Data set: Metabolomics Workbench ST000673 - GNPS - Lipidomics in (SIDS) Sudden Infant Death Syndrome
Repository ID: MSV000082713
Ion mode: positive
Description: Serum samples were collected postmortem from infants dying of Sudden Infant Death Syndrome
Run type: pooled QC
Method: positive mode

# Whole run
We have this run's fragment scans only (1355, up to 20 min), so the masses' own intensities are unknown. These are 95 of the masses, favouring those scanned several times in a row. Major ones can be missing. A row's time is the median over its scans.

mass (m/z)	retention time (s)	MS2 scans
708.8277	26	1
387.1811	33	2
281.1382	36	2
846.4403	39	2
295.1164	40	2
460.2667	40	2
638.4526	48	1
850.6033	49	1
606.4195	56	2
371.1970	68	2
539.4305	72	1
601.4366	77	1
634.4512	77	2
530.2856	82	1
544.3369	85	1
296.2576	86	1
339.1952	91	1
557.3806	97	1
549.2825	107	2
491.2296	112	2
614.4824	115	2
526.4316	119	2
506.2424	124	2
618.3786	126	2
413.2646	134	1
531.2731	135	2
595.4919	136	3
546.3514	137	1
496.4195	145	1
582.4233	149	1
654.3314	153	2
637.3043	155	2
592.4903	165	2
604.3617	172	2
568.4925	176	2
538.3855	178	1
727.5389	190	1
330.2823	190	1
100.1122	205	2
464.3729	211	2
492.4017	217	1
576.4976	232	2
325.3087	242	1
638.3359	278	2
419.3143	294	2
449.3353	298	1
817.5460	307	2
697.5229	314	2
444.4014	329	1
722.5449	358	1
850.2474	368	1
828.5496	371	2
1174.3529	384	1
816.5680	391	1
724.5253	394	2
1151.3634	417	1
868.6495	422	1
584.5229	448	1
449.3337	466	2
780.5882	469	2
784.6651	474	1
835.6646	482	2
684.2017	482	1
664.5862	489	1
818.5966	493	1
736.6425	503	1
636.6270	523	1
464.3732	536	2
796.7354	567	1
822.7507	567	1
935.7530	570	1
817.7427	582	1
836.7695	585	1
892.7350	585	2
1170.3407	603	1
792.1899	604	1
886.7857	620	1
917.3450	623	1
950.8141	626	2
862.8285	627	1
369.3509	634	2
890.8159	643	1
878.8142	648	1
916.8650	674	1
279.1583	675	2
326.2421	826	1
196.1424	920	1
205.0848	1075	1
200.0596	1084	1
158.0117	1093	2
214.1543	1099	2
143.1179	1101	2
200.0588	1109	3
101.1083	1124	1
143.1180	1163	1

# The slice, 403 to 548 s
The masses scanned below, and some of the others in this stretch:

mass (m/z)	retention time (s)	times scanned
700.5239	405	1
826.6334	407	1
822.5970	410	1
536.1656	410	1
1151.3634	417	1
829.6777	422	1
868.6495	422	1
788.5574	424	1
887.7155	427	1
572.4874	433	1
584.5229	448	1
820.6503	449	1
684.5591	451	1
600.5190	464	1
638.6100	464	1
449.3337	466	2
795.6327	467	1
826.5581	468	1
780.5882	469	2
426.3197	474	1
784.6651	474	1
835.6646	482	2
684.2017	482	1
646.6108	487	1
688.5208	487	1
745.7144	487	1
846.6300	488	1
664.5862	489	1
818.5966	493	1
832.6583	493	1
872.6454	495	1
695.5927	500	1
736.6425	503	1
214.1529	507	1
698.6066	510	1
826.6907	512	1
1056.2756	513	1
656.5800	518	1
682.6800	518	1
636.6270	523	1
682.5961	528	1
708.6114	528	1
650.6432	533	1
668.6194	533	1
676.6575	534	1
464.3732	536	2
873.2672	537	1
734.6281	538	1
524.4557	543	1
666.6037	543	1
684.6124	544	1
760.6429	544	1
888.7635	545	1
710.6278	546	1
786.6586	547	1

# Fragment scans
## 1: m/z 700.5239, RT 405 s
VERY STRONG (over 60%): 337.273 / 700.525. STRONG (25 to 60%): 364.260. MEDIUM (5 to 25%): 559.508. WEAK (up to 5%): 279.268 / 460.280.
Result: A weak lead: PE O-34:3, C39H74NO7P, [M+H]+. Estimated probability 0.58.
Fragment ions:
700.525 C39H75NO7P+ (precursor)
559.508 C37H67O3+
460.280 C23H43NO6P+
364.260 C18H39NO4P+
337.273 C21H37O3+
279.268 C19H35O+

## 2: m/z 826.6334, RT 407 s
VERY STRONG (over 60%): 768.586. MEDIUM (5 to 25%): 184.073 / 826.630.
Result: Tentative composition C45H90NNaO8P+. This ion alone may not settle the call. Estimated probability 0.82.

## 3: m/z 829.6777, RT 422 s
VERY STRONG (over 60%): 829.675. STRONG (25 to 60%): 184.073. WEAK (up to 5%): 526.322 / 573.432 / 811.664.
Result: Tentative composition C47H94N2O7P+. Estimated probability 0.64.
Fragment ions:
829.675 C47H94N2O7P+ (precursor)
811.664 C47H92N2O6P+ (loss of H2O)
184.073 C5H15NO4P+

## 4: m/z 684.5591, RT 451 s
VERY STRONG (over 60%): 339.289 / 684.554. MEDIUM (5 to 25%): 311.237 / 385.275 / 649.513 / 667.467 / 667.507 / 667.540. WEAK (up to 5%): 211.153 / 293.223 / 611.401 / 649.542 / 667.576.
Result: Ion C43H74NO5+, likely [M+NH4]+ of C43H70O5; structure open. Estimated probability 0.90. Class: Glycerolipids.
Fragment ions:
684.554 C43H74NO5+ (precursor)
385.275 C25H37O3+
339.289 C21H39O3+
311.237 C22H31O+

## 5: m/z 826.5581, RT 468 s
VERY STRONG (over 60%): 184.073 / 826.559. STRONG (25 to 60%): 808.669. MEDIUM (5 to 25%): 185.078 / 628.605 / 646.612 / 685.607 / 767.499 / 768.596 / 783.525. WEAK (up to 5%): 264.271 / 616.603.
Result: Tentative composition C45H81NO10P+. Estimated probability 0.70. Class: Glycerophospholipids.
Fragment ions:
826.559 C45H81NO10P+ (precursor)
646.612 C42H80NO3+
628.605 C42H78NO2+
616.603 C41H78NO2+
184.073 C5H15NO4P+

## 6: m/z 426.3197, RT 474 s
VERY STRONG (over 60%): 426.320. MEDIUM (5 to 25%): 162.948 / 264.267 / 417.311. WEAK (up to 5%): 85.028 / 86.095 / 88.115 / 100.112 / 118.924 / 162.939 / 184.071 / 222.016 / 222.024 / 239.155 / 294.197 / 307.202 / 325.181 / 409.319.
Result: Losses from the precursor: C6H10O5 to 264.267. Low-mass fragments fit 100.112 C6H14N+, 86.095 C5H12N+, 85.028 C4H5O2+.

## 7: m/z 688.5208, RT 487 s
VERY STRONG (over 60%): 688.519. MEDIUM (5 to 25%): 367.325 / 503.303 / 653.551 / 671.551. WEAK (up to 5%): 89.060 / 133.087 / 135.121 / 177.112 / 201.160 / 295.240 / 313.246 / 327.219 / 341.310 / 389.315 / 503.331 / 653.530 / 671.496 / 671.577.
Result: Losses from the precursor: NH3 to 671.496. Low-mass fragments fit 89.060 C4H9O2+.

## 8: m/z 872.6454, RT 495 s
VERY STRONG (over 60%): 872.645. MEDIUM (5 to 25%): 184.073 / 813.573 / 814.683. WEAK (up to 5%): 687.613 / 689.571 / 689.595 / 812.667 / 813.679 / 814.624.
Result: Ion formula C50H92NNaO7P+; adduct and structure open.

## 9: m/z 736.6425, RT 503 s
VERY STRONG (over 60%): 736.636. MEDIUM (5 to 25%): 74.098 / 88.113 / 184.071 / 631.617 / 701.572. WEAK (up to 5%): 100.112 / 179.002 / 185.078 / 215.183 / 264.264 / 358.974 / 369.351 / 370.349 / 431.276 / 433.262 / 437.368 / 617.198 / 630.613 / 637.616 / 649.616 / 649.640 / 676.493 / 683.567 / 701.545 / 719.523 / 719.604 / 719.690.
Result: Low-mass fragments fit 100.112 C6H14N+, 88.113 C5H14N+.

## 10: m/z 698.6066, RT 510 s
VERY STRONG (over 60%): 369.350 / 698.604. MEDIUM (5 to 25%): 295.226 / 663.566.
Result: Ion C45H80NO4+, likely [M+NH4]+ of C45H76O4; structure open. Estimated probability 0.99. Class: Steroids and steroid derivatives.
Fragment ions:
698.604 C45H80NO4+ (precursor)
369.350 C27H45+
295.226 C18H31O3+

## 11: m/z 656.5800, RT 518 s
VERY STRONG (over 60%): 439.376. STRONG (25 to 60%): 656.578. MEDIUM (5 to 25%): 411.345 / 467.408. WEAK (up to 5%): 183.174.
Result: Lipid: TG 36:0 (C39H74O6, [M+NH4]+).
Fragment ions:
656.578 C39H78NO6+ (precursor)
467.408 C29H55O4+
439.376 C27H51O4+
411.345 C25H47O4+
183.174 C12H23O+

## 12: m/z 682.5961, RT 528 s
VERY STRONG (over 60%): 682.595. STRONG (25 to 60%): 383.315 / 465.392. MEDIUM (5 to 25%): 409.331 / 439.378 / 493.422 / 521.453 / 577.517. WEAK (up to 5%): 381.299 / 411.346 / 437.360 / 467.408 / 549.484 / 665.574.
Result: triacylglycerol; TG 38:1; C41H76O6; [M+NH4]+.
Fragment ions:
682.595 C41H80NO6+ (precursor)
665.574 C41H77O6+ (loss of NH3)
577.517 C37H69O4+
521.453 C33H61O4+
493.422 C31H57O4+
467.408 C29H55O4+
465.392 C29H53O4+
439.378 C27H51O4+
437.360 C27H49O4+
411.346 C25H47O4+
409.331 C25H45O4+
383.315 C23H43O4+
381.299 C23H41O4+

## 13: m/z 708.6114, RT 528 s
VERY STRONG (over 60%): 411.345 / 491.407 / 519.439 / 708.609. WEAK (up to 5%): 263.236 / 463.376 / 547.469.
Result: Level 3: TG 40:2 | C43H78O6 | [M+NH4]+. Sum composition; the individual chains are not resolved.
Fragment ions:
708.609 C43H82NO6+ (precursor)
547.469 C35H63O4+
519.439 C33H59O4+
491.407 C31H55O4+
463.376 C29H51O4+
411.345 C25H47O4+
263.236 C18H31O+

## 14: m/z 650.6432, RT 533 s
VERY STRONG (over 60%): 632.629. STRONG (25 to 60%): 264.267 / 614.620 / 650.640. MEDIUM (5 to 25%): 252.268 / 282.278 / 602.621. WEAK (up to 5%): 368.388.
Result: Cer 18:1;O2/24:0, C42H83NO3, [M+H]+; ceramide by its class-specific fragments.
Fragment ions:
650.640 C42H84NO3+ (precursor)
614.620 C42H80NO+ (loss of 2 H2O)
602.621 C41H80NO+ (loss of CH4O2)
368.388 C24H50NO+
282.278 C18H36NO+
264.267 C18H34N+
252.268 C17H34N+

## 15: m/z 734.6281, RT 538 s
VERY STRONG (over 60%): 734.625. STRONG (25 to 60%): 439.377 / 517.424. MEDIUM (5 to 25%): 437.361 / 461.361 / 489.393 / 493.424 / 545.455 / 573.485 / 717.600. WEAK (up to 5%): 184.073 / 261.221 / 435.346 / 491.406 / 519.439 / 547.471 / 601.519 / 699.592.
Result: [M+NH4]+ of TG 42:3, C45H80O6 (rule-based lipid annotation). Only the total of carbons and double bonds is known.
Fragment ions:
734.625 C45H84NO6+ (precursor)
717.600 C45H81O6+ (loss of NH3)
699.592 C45H79O5+ (loss of H2O + NH3)
601.519 C39H69O4+
573.485 C37H65O4+
547.471 C35H63O4+
545.455 C35H61O4+
519.439 C33H59O4+
517.424 C33H57O4+
493.424 C31H57O4+
491.406 C31H55O4+
489.393 C31H53O4+
461.361 C29H49O4+
439.377 C27H51O4+
437.361 C27H49O4+
435.346 C27H47O4+
261.221 C18H29O+

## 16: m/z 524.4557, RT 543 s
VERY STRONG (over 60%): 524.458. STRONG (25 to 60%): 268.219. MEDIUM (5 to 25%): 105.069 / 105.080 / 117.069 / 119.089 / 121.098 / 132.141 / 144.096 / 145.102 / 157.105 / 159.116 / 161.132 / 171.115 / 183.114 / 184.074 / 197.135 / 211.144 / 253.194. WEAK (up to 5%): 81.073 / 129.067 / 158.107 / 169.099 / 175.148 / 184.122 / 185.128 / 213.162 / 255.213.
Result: Low-mass fragments fit 161.132 C12H17+, 159.116 C12H15+, 117.069 C9H9+, 105.069 C8H9+.

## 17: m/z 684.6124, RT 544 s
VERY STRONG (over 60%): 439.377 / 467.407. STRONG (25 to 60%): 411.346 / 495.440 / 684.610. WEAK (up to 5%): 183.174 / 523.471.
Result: [M+NH4]+ of TG 38:0, C41H78O6 (rule-based lipid annotation).
Fragment ions:
684.610 C41H82NO6+ (precursor)
523.471 C33H63O4+
495.440 C31H59O4+
467.407 C29H55O4+
439.377 C27H51O4+
411.346 C25H47O4+
183.174 C12H23O+

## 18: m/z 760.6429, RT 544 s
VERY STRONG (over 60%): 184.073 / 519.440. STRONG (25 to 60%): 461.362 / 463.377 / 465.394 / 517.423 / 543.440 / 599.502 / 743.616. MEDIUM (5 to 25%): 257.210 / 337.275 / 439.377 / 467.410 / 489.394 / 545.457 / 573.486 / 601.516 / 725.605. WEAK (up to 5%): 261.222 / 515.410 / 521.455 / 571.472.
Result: [M+NH4]+ of TG 44:4, C47H82O6 (rule-based lipid annotation). Sum composition; the individual chains are not resolved.
Fragment ions:
743.616 C47H83O6+ (loss of NH3)
725.605 C47H81O5+ (loss of H2O + NH3)
601.516 C39H69O4+
599.502 C39H67O4+
573.486 C37H65O4+
571.472 C37H63O4+
545.457 C35H61O4+
543.440 C35H59O4+
521.455 C33H61O4+
519.440 C33H59O4+
517.423 C33H57O4+
515.410 C33H55O4+
489.394 C31H53O4+
467.410 C29H55O4+
465.394 C29H53O4+
463.377 C29H51O4+
461.362 C29H49O4+
439.377 C27H51O4+
337.275 C21H37O3+
261.222 C18H29O+
257.210 C15H29O3+

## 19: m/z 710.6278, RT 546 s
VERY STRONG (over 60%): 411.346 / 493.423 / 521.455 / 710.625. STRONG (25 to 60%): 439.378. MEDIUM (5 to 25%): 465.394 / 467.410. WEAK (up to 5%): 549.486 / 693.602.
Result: triacylglycerol; TG 40:1; C43H80O6; [M+NH4]+.
Fragment ions:
710.625 C43H84NO6+ (precursor)
693.602 C43H81O6+ (loss of NH3)
549.486 C35H65O4+
521.455 C33H61O4+
493.423 C31H57O4+
467.410 C29H55O4+
465.394 C29H53O4+
439.378 C27H51O4+
411.346 C25H47O4+

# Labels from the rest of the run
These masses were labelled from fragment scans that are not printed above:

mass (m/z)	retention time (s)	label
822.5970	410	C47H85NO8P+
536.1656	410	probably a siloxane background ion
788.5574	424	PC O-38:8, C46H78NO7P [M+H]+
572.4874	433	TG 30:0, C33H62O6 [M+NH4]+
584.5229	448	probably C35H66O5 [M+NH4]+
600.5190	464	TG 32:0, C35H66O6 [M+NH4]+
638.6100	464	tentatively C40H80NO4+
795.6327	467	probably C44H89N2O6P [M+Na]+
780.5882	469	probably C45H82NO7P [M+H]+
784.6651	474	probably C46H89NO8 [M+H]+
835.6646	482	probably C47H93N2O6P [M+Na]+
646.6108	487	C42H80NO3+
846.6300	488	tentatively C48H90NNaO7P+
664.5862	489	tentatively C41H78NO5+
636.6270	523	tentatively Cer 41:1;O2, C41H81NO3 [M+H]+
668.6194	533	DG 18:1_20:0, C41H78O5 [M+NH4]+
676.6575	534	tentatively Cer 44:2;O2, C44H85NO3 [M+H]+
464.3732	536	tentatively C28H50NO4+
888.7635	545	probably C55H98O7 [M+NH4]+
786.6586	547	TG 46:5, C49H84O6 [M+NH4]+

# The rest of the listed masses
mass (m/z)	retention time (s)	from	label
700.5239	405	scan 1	tentatively PE O-34:3, C39H74NO7P [M+H]+
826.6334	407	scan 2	tentatively C45H90NNaO8P+
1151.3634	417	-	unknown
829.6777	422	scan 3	tentatively C47H94N2O7P+
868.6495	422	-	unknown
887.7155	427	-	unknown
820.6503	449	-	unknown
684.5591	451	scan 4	probably C43H70O5 [M+NH4]+
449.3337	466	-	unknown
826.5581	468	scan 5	tentatively C45H81NO10P+
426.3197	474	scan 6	unknown
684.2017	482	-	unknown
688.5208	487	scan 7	unknown
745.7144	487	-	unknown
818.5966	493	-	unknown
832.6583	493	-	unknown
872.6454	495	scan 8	probably C50H92NNaO7P+
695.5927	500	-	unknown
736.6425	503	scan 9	unknown
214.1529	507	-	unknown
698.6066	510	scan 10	probably C45H76O4 [M+NH4]+
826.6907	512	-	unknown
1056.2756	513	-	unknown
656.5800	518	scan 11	TG 36:0, C39H74O6 [M+NH4]+
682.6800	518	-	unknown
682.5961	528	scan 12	TG 38:1, C41H76O6 [M+NH4]+
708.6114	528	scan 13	TG 40:2, C43H78O6 [M+NH4]+
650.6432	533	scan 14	Cer 18:1;O2/24:0, C42H83NO3 [M+H]+
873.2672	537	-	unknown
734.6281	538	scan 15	TG 42:3, C45H80O6 [M+NH4]+
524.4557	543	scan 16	unknown
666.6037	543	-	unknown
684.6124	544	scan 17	TG 38:0, C41H78O6 [M+NH4]+
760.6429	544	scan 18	TG 44:4, C47H82O6 [M+NH4]+
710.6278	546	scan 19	TG 40:1, C43H80O6 [M+NH4]+